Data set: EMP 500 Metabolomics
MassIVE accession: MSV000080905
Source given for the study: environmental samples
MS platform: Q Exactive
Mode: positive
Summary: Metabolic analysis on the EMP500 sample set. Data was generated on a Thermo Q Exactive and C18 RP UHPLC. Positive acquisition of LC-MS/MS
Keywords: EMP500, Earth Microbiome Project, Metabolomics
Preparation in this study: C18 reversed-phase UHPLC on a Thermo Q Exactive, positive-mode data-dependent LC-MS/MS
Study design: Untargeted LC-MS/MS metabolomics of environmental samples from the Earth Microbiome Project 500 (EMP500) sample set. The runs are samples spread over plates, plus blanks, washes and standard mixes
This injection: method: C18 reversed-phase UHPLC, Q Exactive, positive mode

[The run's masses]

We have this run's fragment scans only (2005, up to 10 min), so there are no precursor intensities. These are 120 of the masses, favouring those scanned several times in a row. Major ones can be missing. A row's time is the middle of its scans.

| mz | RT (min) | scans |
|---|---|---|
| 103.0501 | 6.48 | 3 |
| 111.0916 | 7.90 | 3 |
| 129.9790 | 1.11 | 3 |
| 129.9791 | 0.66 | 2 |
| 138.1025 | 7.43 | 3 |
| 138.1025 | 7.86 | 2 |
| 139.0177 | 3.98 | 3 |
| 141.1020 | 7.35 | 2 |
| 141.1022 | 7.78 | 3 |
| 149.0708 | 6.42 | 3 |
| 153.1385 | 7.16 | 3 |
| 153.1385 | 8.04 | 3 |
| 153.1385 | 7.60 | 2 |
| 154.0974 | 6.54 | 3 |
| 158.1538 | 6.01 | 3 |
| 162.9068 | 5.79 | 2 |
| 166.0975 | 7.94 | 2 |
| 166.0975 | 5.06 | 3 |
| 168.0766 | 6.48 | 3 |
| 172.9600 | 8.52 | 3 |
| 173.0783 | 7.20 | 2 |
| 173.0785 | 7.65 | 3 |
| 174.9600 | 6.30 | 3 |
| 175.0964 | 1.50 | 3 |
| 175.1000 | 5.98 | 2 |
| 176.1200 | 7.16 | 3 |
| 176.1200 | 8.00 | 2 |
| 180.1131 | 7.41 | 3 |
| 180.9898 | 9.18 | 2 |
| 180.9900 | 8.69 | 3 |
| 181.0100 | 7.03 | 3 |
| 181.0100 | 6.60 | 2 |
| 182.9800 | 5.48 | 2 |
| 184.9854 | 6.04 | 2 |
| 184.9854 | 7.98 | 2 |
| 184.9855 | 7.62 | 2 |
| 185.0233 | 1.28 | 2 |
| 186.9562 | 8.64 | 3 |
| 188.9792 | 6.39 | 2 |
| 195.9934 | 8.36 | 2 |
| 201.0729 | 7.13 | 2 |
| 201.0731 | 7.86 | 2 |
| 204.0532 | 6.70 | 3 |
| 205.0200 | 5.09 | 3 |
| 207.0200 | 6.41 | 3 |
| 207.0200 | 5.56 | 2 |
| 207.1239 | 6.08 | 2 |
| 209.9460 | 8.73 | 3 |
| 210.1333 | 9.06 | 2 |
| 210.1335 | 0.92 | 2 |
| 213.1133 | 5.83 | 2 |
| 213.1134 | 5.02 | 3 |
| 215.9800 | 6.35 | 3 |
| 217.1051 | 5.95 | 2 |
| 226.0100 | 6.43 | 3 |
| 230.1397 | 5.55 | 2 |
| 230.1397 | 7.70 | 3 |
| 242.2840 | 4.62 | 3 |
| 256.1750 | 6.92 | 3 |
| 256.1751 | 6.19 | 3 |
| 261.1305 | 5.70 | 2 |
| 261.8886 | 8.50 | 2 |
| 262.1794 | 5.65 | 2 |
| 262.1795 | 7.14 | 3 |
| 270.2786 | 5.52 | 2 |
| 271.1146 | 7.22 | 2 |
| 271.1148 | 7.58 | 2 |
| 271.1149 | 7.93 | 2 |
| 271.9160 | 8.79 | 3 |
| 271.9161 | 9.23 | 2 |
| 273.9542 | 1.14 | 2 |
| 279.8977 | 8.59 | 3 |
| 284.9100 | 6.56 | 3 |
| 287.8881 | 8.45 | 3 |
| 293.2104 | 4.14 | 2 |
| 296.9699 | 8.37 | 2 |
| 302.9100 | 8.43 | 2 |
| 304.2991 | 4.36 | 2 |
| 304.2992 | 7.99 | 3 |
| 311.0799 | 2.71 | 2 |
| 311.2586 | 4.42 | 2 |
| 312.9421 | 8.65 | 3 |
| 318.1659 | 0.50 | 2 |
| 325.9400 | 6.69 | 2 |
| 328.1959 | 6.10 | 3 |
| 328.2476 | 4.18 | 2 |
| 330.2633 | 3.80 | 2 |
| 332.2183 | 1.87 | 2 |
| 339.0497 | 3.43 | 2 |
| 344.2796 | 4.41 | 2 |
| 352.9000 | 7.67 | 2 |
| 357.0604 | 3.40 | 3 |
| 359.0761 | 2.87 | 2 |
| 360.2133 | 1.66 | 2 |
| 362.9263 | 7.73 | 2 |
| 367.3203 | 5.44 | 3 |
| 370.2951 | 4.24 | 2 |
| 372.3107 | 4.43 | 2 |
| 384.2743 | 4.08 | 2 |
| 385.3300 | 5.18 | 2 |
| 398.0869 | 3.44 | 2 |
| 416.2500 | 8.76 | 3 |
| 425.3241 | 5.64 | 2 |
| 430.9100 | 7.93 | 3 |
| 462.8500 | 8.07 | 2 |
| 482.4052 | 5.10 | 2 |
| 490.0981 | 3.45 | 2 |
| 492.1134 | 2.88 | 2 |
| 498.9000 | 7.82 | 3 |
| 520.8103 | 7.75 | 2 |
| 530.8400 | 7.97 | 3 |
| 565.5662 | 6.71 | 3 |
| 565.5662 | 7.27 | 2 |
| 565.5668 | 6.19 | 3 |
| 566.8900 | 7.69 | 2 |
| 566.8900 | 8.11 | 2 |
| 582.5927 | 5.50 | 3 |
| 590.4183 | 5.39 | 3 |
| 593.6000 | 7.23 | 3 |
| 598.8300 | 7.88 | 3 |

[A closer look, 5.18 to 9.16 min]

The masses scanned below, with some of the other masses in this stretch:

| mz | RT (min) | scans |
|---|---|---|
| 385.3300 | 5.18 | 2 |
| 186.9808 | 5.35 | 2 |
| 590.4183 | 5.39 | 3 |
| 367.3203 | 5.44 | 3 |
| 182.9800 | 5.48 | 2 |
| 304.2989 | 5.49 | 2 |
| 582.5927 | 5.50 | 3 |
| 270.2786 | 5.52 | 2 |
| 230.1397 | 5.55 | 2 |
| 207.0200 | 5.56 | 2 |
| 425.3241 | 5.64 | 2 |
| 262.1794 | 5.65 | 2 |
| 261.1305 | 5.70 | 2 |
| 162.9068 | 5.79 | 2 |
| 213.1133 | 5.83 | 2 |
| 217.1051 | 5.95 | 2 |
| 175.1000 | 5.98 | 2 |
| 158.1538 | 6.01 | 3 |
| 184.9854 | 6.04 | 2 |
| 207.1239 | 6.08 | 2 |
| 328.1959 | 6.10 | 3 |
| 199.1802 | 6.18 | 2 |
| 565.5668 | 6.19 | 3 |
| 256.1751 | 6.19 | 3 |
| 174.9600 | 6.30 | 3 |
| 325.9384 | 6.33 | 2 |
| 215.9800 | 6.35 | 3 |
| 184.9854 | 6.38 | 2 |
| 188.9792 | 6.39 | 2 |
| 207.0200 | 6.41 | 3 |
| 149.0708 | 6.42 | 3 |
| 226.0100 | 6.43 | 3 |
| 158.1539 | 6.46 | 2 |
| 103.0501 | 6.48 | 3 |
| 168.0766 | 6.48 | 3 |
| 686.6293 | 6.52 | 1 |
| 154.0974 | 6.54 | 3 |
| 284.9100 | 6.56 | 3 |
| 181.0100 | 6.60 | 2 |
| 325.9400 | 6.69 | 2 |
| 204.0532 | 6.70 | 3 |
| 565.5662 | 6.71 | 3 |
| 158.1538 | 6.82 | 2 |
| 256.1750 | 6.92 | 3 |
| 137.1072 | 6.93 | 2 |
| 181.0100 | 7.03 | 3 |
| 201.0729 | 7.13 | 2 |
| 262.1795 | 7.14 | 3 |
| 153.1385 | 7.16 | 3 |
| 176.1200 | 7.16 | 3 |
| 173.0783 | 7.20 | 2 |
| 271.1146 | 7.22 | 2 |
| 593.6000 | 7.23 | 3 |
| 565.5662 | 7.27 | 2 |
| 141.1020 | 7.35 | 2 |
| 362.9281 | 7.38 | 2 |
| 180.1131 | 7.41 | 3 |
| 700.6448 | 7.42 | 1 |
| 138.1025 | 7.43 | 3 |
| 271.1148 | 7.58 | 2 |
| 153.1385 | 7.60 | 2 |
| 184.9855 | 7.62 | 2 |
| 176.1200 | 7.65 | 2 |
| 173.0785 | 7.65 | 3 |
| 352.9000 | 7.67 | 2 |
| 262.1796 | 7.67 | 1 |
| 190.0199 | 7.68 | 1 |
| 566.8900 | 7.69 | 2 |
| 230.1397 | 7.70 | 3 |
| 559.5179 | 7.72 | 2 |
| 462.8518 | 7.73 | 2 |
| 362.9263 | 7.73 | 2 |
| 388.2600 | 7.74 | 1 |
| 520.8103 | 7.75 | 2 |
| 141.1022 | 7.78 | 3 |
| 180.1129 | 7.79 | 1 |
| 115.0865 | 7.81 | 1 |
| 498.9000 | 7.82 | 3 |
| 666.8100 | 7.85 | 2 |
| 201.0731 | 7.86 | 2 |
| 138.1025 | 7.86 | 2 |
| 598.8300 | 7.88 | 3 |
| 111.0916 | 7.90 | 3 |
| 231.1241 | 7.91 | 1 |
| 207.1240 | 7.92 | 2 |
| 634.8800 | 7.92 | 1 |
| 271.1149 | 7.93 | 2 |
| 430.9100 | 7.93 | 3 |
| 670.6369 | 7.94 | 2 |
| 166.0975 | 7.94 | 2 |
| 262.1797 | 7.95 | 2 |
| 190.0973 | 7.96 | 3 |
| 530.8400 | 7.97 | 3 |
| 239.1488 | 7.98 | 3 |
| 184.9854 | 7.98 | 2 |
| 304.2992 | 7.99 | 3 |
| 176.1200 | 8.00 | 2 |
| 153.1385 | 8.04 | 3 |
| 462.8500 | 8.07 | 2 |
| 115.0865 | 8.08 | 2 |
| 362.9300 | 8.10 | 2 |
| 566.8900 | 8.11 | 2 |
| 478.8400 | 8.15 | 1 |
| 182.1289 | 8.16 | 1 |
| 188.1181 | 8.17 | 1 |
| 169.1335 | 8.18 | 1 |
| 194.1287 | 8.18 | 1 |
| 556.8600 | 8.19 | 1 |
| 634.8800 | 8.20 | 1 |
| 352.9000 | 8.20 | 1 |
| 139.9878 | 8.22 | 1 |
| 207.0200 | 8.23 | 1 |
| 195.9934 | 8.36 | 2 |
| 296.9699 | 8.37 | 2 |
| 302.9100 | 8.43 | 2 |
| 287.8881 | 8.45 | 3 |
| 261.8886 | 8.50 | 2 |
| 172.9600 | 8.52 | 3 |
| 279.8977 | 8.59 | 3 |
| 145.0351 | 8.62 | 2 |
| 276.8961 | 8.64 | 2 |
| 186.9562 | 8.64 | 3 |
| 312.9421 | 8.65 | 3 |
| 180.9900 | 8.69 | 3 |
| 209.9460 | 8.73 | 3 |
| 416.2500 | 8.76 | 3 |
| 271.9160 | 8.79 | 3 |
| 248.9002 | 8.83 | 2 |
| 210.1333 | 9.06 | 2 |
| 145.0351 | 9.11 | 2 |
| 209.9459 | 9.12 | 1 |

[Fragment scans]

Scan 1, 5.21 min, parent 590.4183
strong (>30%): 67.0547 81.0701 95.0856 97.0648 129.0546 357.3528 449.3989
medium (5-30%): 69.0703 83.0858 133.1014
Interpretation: Ion formula probably C31H61NO7P+.
Assigned peaks:
- 67.0547 C5H7+
- 69.0703 C5H9+
- 81.0701 C6H9+
- 83.0858 C6H11+
- 95.0856 C7H11+
- 97.0648 C6H9O+
- 129.0546 C6H9O3+
- 133.1014 C10H13+
- 357.3528 C26H45+
- 449.3989 C29H53O3+ (loss of C2H8NO4P)

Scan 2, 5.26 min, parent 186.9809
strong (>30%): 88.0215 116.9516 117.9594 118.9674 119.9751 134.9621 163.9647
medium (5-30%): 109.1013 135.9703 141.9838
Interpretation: Reads as inorganic or metal-containing ion.

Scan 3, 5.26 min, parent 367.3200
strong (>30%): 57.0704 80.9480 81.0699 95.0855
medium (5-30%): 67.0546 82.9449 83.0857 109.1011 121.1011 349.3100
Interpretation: Ion formula probably C23H43O3+.
Assigned peaks:
- 57.0704 C4H9+
- 67.0546 C5H7+
- 81.0699 C6H9+
- 83.0857 C6H11+
- 95.0855 C7H11+
- 109.1011 C8H13+
- 121.1011 C9H13+
- 349.3100 C23H41O2+ (loss of H2O)

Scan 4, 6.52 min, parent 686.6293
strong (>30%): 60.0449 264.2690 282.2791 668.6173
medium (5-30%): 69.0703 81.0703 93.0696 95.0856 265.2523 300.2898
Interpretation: A weak lead: Cer 41:0;O5, C41H83NO6, [M+H]+.
Assigned peaks:
- 60.0449 C2H6NO+
- 69.0703 C5H9+
- 81.0703 C6H9+
- 93.0696 C7H9+
- 95.0856 C7H11+
- 264.2690 C18H34N+
- 265.2523 C18H33O+
- 282.2791 C18H36NO+
- 300.2898 C18H38NO2+
- 668.6173 C41H82NO5+ (loss of H2O)

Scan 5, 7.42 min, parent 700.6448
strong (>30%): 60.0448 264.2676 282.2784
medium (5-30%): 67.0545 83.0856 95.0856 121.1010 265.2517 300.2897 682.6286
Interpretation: C42H86NO6+; most likely C42H85NO6 as [M+H]+. No structure assigned.
Assigned peaks:
- 60.0448 C2H6NO+
- 67.0545 C5H7+
- 83.0856 C6H11+
- 95.0856 C7H11+
- 121.1010 C9H13+
- 264.2676 C18H34N+
- 265.2517 C18H33O+
- 282.2784 C18H36NO+
- 300.2897 C18H38NO2+

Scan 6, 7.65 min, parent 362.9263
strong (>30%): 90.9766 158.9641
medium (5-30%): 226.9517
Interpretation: Reads as salt cluster ion.

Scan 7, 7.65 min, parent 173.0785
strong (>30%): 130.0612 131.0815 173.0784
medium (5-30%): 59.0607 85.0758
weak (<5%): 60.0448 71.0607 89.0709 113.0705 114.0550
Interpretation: Low-mass fragments fit 131.0815 C5H11N2O2+, 114.0550 C5H8NO2+, 113.0705 C5H9N2O+.

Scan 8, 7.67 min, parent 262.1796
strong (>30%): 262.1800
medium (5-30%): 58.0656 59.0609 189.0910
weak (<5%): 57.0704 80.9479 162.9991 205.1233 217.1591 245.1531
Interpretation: Ion formula C16H24NO2+; adduct and structure open. This scan alone may not settle the call.
Assigned peaks:
- 57.0704 C4H9+
- 58.0656 C3H8N+
- 189.0910 C12H13O2+ (loss of C4H11N)
- 205.1233 C13H17O2+ (loss of C3H7N)
- 217.1591 C15H21O+ (loss of CH3NO)
- 245.1531 C16H21O2+ (loss of NH3)
- 262.1800 precursor

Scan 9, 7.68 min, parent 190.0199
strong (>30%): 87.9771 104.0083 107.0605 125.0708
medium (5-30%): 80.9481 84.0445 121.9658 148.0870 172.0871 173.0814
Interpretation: Unassigned.

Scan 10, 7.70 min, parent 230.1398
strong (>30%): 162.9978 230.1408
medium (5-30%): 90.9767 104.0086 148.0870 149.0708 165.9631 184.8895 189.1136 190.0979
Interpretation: Ion formula probably C12H16N5+. This scan alone may not settle the call.

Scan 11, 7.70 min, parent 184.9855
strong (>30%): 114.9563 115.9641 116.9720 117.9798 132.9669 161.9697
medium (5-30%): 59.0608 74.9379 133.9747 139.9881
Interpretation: Reads as inorganic or metal-containing ion.

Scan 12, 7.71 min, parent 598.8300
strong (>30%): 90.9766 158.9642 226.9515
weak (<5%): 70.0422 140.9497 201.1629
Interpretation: Reads as inorganic or metal-containing ion.

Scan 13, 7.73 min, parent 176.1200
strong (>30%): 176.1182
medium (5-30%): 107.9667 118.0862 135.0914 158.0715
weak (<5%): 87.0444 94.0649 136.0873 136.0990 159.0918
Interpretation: Ion formula probably C10H14N3+.

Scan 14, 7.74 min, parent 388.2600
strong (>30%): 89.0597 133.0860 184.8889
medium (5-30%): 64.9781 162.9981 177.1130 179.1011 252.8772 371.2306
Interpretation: Low-mass fragments fit 133.0860 C6H13O3+, 89.0597 C4H9O2+. Commonly read as 133.0860 (polyethylene glycol unit), 89.0597 (polyethylene glycol unit), though other structures fit.

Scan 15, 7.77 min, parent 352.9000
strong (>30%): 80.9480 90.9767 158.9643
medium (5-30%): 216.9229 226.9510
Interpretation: Reads as inorganic or metal-containing ion.

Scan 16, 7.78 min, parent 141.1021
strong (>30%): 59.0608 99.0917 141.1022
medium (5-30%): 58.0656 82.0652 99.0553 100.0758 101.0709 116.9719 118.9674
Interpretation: C7H13N2O+; most likely C7H12N2O as [M+H]+. No structure assigned.
Assigned peaks:
- 58.0656 C3H8N+ (loss of C4H5NO)
- 59.0608 C2H7N2+ (loss of C5H6O)
- 82.0652 C5H8N+ (loss of C2H5NO)
- 99.0553 C4H7N2O+ (loss of C3H6)
- 99.0917 C5H11N2+ (loss of C2H2O)
- 100.0758 C5H10NO+ (loss of C2H3N)
- 101.0709 C4H9N2O+ (loss of C3H4)
- 141.1022 precursor

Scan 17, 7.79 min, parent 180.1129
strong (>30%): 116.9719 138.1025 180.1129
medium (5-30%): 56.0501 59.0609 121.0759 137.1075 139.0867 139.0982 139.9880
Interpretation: C9H14N3O+; most likely C9H13N3O as [M+H]+. No structure assigned.
Assigned peaks:
- 56.0501 C3H6N+ (loss of C6H8N2O)
- 59.0609 C2H7N2+ (loss of C7H7NO)
- 121.0759 C7H9N2+ (loss of C2H5NO)
- 137.1075 C8H13N2+ (loss of HNCO)
- 138.1025 C7H12N3+ (loss of C2H2O)
- 139.0867 C7H11N2O+ (loss of C2H3N)
- 180.1129 precursor

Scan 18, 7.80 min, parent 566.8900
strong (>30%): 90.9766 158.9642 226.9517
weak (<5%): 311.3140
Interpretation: Reads as salt cluster ion.

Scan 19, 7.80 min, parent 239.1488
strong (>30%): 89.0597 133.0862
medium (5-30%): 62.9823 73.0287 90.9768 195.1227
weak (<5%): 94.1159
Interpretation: [M+H]+ of C10H22O6, probably pentaethylene glycol, OCCOCCOCCOCCOCCO.
Assigned peaks:
- 73.0287 C3H5O2+
- 89.0597 C4H9O2+ (loss of C6H14O4)
- 133.0862 C6H13O3+ (loss of C4H10O3)
- 195.1227 C8H19O5+ (loss of C2H4O)
Possible structures for C10H22O6 [M+H]+ (probability):
- pentaethylene glycol, OCCOCCOCCOCCOCCO (0.86)
- none of these (0.14)

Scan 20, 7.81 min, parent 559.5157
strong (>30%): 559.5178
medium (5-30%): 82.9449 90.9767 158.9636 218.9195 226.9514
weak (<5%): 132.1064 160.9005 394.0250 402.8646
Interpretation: Reads as inorganic or metal-containing ion.

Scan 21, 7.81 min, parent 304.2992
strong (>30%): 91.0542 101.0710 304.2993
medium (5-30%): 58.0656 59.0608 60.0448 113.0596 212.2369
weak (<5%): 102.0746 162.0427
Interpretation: Ion formula C21H38N+; adduct and structure open.

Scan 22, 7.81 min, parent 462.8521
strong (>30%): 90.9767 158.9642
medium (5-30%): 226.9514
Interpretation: Likely salt cluster ion: C4H8O10Cl2Na6K+.

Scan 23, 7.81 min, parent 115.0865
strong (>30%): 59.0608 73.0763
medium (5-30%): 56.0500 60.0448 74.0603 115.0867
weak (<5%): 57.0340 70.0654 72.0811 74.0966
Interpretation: C5H11N2O+; most likely C5H10N2O as [M+H]+. No structure assigned.
Assigned peaks:
- 56.0500 C3H6N+ (loss of C2H5NO)
- 59.0608 C2H7N2+ (loss of C3H4O)
- 60.0448 C2H6NO+ (loss of C3H5N)
- 70.0654 C4H8N+ (loss of CH3NO)
- 73.0763 C3H9N2+ (loss of C2H2O)
- 74.0603 C3H8NO+ (loss of C2H3N)
- 115.0867 precursor
Possible structures for C5H10N2O [M+H]+ (probability):
- N-(1-aminopropylidene)acetamide, CCC(N)=NC(C)=O (0.10)
- N-ethanimidoyl-N-methylacetamide, CC(=N)N(C)C(C)=O (0.05)
- none of these (0.85)

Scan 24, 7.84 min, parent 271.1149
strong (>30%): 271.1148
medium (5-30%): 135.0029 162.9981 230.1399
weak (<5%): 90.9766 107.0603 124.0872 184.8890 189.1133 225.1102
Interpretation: Reads as inorganic or metal-containing ion. This scan alone may not settle the call.

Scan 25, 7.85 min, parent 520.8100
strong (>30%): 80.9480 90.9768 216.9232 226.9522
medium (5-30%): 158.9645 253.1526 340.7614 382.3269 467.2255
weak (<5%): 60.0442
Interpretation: Reads as inorganic or metal-containing ion.

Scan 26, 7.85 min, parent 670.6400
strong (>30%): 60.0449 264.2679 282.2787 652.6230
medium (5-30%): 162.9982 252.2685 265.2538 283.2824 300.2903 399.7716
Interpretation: Low-mass fragments fit 60.0449 C2H6NO+.

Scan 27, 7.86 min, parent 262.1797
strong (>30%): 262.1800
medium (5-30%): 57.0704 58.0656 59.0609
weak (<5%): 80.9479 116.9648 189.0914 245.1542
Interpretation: Ion formula C16H24NO2+; adduct and structure open. This scan alone may not settle the call.
Assigned peaks:
- 57.0704 C4H9+
- 58.0656 C3H8N+
- 189.0914 C12H13O2+ (loss of C4H11N)
- 245.1542 C16H21O2+ (loss of NH3)
- 262.1800 precursor

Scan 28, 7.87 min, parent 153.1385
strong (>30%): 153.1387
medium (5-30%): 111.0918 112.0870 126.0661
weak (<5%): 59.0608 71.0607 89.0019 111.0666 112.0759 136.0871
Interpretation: Ion formula probably C9H17N2+.

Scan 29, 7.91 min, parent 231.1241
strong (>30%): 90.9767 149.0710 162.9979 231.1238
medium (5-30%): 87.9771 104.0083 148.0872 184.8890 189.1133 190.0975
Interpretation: Ion formula C12H15N4O+; adduct and structure open. This scan alone may not settle the call.

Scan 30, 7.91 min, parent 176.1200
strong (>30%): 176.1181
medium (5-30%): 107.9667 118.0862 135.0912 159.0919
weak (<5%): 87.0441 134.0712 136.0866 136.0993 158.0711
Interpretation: Ion formula probably C10H14N3+.

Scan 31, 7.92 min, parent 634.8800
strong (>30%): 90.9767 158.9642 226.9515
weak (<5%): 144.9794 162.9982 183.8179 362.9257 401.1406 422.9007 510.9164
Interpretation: Reads as salt cluster ion.

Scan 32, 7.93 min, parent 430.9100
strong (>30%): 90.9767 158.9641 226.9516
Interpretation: Reads as salt cluster ion.

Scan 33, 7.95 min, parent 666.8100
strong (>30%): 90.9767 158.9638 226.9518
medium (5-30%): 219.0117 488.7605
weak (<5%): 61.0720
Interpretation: Reads as inorganic or metal-containing ion.

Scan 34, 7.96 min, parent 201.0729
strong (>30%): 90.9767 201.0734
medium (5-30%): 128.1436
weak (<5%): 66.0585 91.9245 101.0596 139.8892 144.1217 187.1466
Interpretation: Low-mass fragments fit 101.0596 C5H9O2+.

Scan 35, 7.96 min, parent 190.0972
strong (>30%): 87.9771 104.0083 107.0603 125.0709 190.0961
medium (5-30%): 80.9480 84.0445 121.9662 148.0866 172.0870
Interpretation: Ion formula probably C10H12N3O+.

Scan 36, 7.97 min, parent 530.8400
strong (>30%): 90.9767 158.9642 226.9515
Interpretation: Likely salt cluster ion: C5H9O12Cl2Na7K+.

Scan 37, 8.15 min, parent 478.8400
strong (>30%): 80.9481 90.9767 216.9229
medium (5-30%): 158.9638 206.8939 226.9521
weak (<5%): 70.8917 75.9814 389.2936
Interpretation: Reads as inorganic or metal-containing ion.

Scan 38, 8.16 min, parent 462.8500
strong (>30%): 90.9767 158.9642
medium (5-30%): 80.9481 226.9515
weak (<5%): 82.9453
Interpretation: Likely salt cluster ion: C4H8O10Cl2Na6K+.

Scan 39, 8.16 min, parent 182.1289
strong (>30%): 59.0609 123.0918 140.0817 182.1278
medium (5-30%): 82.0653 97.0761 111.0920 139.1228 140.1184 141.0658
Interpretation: C9H16N3O+; most likely C9H15N3O as [M+H]+. No structure assigned.
Assigned peaks:
- 59.0609 C2H7N2+ (loss of C7H9NO)
- 82.0653 C5H8N+ (loss of C4H8N2O)
- 97.0761 C5H9N2+ (loss of C4H7NO)
- 111.0920 C6H11N2+ (loss of C3H5NO)
- 123.0918 C7H11N2+ (loss of C2H5NO)
- 139.1228 C8H15N2+ (loss of HNCO)
- 140.0817 C6H10N3O+ (loss of C3H6)
- 140.1184 C7H14N3+ (loss of C2H2O)
- 182.1278 precursor

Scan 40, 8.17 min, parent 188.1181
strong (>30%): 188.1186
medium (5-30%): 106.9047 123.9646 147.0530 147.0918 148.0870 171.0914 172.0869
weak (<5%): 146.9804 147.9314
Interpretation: Ion formula probably C11H14N3+. This scan alone may not settle the call.

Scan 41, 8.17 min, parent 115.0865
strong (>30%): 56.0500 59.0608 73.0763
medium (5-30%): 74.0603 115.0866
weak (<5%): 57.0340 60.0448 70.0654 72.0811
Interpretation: C5H11N2O+; most likely C5H10N2O as [M+H]+. No structure assigned.
Assigned peaks:
- 56.0500 C3H6N+ (loss of C2H5NO)
- 59.0608 C2H7N2+ (loss of C3H4O)
- 73.0763 C3H9N2+ (loss of C2H2O)
- 74.0603 C3H8NO+ (loss of C2H3N)
- 115.0866 precursor
Possible structures for C5H10N2O [M+H]+ (probability):
- N-(1-aminopropylidene)acetamide, CCC(N)=NC(C)=O (0.10)
- N-ethanimidoyl-N-methylacetamide, CC(=N)N(C)C(C)=O (0.05)
- none of these (0.85)

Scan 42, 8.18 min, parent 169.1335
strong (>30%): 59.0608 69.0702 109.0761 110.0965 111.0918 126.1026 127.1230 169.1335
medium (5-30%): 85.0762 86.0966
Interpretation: C9H17N2O+; most likely C9H16N2O as [M+H]+. No structure assigned.
Assigned peaks:
- 59.0608 C2H7N2+ (loss of C7H10O)
- 69.0702 C5H9+ (loss of C4H8N2O)
- 85.0762 C4H9N2+ (loss of C5H8O)
- 86.0966 C5H12N+ (loss of C4H5NO)
- 109.0761 C6H9N2+ (loss of C3H8O)
- 110.0965 C7H12N+ (loss of C2H5NO)
- 111.0918 C6H11N2+ (loss of C3H6O)
- 127.1230 C7H15N2+ (loss of C2H2O)
- 169.1335 precursor

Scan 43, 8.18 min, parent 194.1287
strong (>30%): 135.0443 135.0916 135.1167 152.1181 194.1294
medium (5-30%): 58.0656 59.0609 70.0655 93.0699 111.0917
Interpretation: C10H16N3O+; most likely C10H15N3O as [M+H]+. No structure assigned.
Assigned peaks:
- 58.0656 C3H8N+ (loss of C7H8N2O)
- 59.0609 C2H7N2+ (loss of C8H9NO)
- 70.0655 C4H8N+ (loss of C6H8N2O)
- 93.0699 C7H9+ (loss of C3H7N3O)
- 111.0917 C6H11N2+ (loss of C4H5NO)
- 135.0916 C8H11N2+ (loss of C2H5NO)
- 152.1181 C8H14N3+ (loss of C2H2O)
- 194.1294 precursor

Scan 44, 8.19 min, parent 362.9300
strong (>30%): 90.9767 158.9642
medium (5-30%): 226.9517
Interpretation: Reads as salt cluster ion.

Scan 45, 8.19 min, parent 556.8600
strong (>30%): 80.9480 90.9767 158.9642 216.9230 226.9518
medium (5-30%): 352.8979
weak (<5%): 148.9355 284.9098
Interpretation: Reads as inorganic or metal-containing ion.

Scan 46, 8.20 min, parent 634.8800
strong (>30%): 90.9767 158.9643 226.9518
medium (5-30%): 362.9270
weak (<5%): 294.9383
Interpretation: Reads as salt cluster ion.

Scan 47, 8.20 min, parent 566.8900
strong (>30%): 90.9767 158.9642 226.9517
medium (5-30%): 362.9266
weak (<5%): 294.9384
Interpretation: Reads as salt cluster ion.

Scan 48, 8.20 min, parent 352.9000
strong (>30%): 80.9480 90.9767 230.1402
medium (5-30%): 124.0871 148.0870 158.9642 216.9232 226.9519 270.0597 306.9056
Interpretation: Reads as inorganic or metal-containing ion. This scan alone may not settle the call.

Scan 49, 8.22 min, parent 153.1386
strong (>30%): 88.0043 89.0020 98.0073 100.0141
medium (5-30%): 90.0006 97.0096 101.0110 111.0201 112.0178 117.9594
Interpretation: Ion formula probably C9H17N2+. This scan alone may not settle the call. Much of the strong signal is not assigned to this ion.

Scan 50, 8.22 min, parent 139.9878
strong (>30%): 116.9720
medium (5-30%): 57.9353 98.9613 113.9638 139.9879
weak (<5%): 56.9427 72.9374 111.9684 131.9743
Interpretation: Reads as inorganic or metal-containing ion.

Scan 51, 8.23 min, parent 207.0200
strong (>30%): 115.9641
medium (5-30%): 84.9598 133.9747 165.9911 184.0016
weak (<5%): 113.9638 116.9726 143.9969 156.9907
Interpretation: Reads as inorganic or metal-containing ion. This scan alone may not settle the call.

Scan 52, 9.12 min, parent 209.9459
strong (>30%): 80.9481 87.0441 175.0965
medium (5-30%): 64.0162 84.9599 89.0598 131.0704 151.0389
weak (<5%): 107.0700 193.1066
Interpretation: No annotation.

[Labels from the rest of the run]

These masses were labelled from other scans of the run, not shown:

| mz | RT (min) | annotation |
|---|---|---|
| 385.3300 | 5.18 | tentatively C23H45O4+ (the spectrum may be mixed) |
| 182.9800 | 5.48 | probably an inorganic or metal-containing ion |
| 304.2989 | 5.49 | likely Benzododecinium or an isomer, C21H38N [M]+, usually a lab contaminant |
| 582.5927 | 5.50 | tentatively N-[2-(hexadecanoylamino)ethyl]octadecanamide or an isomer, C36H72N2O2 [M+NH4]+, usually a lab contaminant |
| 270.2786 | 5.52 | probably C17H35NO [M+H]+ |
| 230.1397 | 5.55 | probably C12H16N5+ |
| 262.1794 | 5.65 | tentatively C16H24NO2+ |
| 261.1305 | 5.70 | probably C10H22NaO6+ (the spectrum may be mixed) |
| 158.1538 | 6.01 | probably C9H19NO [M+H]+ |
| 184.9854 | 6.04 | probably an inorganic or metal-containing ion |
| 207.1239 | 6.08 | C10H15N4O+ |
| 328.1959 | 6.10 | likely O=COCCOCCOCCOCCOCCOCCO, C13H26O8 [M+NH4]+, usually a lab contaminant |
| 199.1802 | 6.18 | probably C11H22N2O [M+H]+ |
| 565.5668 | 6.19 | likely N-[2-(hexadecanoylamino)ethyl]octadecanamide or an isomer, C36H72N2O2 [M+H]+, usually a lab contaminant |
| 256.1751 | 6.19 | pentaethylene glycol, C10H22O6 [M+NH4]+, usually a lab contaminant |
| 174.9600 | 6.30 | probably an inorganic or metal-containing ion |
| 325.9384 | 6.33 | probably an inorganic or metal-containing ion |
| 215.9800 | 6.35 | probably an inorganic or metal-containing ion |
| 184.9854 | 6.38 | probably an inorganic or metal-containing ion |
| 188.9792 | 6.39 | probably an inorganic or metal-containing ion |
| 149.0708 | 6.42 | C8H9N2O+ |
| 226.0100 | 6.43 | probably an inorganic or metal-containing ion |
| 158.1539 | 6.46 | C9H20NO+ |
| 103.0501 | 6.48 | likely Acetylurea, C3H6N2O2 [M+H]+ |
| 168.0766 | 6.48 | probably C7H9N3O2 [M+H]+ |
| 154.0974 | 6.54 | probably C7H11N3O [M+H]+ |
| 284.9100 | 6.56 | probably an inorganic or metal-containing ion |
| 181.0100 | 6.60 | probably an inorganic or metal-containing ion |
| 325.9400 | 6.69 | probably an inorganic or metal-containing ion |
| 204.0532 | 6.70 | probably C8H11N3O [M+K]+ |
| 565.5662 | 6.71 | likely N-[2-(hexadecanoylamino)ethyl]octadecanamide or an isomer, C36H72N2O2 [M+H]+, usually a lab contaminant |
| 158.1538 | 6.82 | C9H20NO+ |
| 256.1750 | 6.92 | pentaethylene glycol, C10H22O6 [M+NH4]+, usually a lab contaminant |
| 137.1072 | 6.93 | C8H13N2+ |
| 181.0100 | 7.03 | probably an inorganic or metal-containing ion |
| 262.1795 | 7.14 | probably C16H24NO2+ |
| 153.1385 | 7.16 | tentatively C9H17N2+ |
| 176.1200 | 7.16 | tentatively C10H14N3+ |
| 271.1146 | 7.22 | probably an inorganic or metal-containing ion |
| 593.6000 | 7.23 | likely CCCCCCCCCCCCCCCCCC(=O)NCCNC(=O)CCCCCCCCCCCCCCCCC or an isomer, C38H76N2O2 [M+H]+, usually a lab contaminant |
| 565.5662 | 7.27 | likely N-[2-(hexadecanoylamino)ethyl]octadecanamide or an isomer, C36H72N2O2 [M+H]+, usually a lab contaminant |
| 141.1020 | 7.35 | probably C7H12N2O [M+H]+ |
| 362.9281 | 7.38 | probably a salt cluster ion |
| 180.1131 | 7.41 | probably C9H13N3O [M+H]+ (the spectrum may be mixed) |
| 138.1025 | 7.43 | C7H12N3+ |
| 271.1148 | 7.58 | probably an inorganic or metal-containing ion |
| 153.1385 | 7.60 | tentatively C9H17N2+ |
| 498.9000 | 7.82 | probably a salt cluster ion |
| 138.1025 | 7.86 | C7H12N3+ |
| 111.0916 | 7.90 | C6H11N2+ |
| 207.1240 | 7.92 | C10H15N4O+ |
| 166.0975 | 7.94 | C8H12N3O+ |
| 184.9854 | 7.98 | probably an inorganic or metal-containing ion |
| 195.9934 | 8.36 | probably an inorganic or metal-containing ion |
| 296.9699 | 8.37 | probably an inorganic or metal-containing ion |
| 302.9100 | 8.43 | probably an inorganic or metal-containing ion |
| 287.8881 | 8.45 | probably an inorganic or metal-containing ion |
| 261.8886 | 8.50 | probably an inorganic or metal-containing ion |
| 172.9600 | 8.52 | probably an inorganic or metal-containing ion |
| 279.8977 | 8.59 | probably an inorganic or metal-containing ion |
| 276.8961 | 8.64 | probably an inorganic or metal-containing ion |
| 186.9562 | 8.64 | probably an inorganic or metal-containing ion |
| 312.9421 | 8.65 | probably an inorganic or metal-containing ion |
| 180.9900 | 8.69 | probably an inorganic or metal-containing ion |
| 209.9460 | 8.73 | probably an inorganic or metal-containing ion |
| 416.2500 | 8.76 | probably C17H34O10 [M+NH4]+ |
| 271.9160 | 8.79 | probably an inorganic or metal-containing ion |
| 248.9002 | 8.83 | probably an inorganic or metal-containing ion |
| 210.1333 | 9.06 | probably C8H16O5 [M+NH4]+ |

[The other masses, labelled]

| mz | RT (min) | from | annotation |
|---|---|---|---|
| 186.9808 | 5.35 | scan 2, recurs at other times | probably an inorganic or metal-containing ion (perhaps background, or a peak's tail) |
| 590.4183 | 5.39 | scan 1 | tentatively C31H61NO7P+ |
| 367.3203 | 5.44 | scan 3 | tentatively C23H43O3+ |
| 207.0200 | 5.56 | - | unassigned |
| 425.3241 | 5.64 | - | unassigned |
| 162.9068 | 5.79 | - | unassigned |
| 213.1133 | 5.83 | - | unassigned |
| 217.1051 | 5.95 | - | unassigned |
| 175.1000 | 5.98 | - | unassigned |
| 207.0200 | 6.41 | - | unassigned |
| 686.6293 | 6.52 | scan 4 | tentatively Cer 41:0;O5, C41H83NO6 [M+H]+ |
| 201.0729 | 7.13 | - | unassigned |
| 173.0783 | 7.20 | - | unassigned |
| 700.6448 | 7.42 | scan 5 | probably C42H85NO6 [M+H]+ |
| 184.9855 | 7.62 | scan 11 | probably an inorganic or metal-containing ion |
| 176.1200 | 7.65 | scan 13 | tentatively C10H14N3+ |
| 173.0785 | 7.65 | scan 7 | unassigned |
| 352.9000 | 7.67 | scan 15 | probably an inorganic or metal-containing ion |
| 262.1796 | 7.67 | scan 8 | probably C16H24NO2+ |
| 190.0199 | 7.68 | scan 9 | unassigned |
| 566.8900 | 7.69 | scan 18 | probably a salt cluster ion |
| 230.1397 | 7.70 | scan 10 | tentatively C12H16N5+ |
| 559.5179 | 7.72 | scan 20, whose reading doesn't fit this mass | unassigned |
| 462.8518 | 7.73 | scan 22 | probably a salt cluster ion |
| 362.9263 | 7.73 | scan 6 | probably a salt cluster ion |
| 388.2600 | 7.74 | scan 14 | unassigned |
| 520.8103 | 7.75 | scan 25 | probably an inorganic or metal-containing ion |
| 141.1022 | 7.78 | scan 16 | probably C7H12N2O [M+H]+ |
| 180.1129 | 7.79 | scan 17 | probably C9H13N3O [M+H]+ |
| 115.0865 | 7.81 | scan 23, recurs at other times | probably C5H10N2O [M+H]+ (perhaps background, or a peak's tail) |
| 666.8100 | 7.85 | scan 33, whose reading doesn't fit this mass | unassigned |
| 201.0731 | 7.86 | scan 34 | unassigned |
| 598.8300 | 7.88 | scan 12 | probably an inorganic or metal-containing ion |
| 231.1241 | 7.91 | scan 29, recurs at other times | probably C12H15N4O+ (perhaps background, or a peak's tail) |
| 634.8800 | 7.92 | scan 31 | probably a salt cluster ion |
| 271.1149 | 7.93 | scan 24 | probably an inorganic or metal-containing ion |
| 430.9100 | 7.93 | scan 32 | probably a salt cluster ion |
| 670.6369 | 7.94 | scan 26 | unassigned |
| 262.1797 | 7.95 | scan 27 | probably C16H24NO2+ |
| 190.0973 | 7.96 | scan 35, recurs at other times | tentatively C10H12N3O+ (perhaps background, or a peak's tail) |
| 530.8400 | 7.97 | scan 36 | probably a salt cluster ion |
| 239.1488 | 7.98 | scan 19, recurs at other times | likely pentaethylene glycol, C10H22O6 [M+H]+, usually a lab contaminant (perhaps background, or a peak's tail) |
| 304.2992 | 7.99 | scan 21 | probably C21H38N+ |
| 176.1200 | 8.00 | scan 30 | tentatively C10H14N3+ |
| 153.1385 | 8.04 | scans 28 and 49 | tentatively C9H17N2+ |
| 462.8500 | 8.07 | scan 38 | probably a salt cluster ion |
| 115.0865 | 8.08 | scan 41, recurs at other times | probably C5H10N2O [M+H]+ (perhaps background, or a peak's tail) |
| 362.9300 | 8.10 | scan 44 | probably a salt cluster ion |
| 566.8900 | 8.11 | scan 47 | probably a salt cluster ion |
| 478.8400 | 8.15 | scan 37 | probably an inorganic or metal-containing ion |
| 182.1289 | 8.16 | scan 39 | probably C9H15N3O [M+H]+ |
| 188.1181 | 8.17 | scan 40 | tentatively C11H14N3+ |
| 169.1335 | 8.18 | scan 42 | probably C9H16N2O [M+H]+ |
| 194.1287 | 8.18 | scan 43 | probably C10H15N3O [M+H]+ |
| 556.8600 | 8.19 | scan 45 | probably an inorganic or metal-containing ion |
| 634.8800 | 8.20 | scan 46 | probably a salt cluster ion |
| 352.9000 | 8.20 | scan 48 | probably an inorganic or metal-containing ion |
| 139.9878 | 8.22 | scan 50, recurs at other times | probably an inorganic or metal-containing ion (perhaps background, or a peak's tail) |
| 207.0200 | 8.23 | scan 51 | probably an inorganic or metal-containing ion |
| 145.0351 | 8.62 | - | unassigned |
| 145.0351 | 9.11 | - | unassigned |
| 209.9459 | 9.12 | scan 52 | unassigned |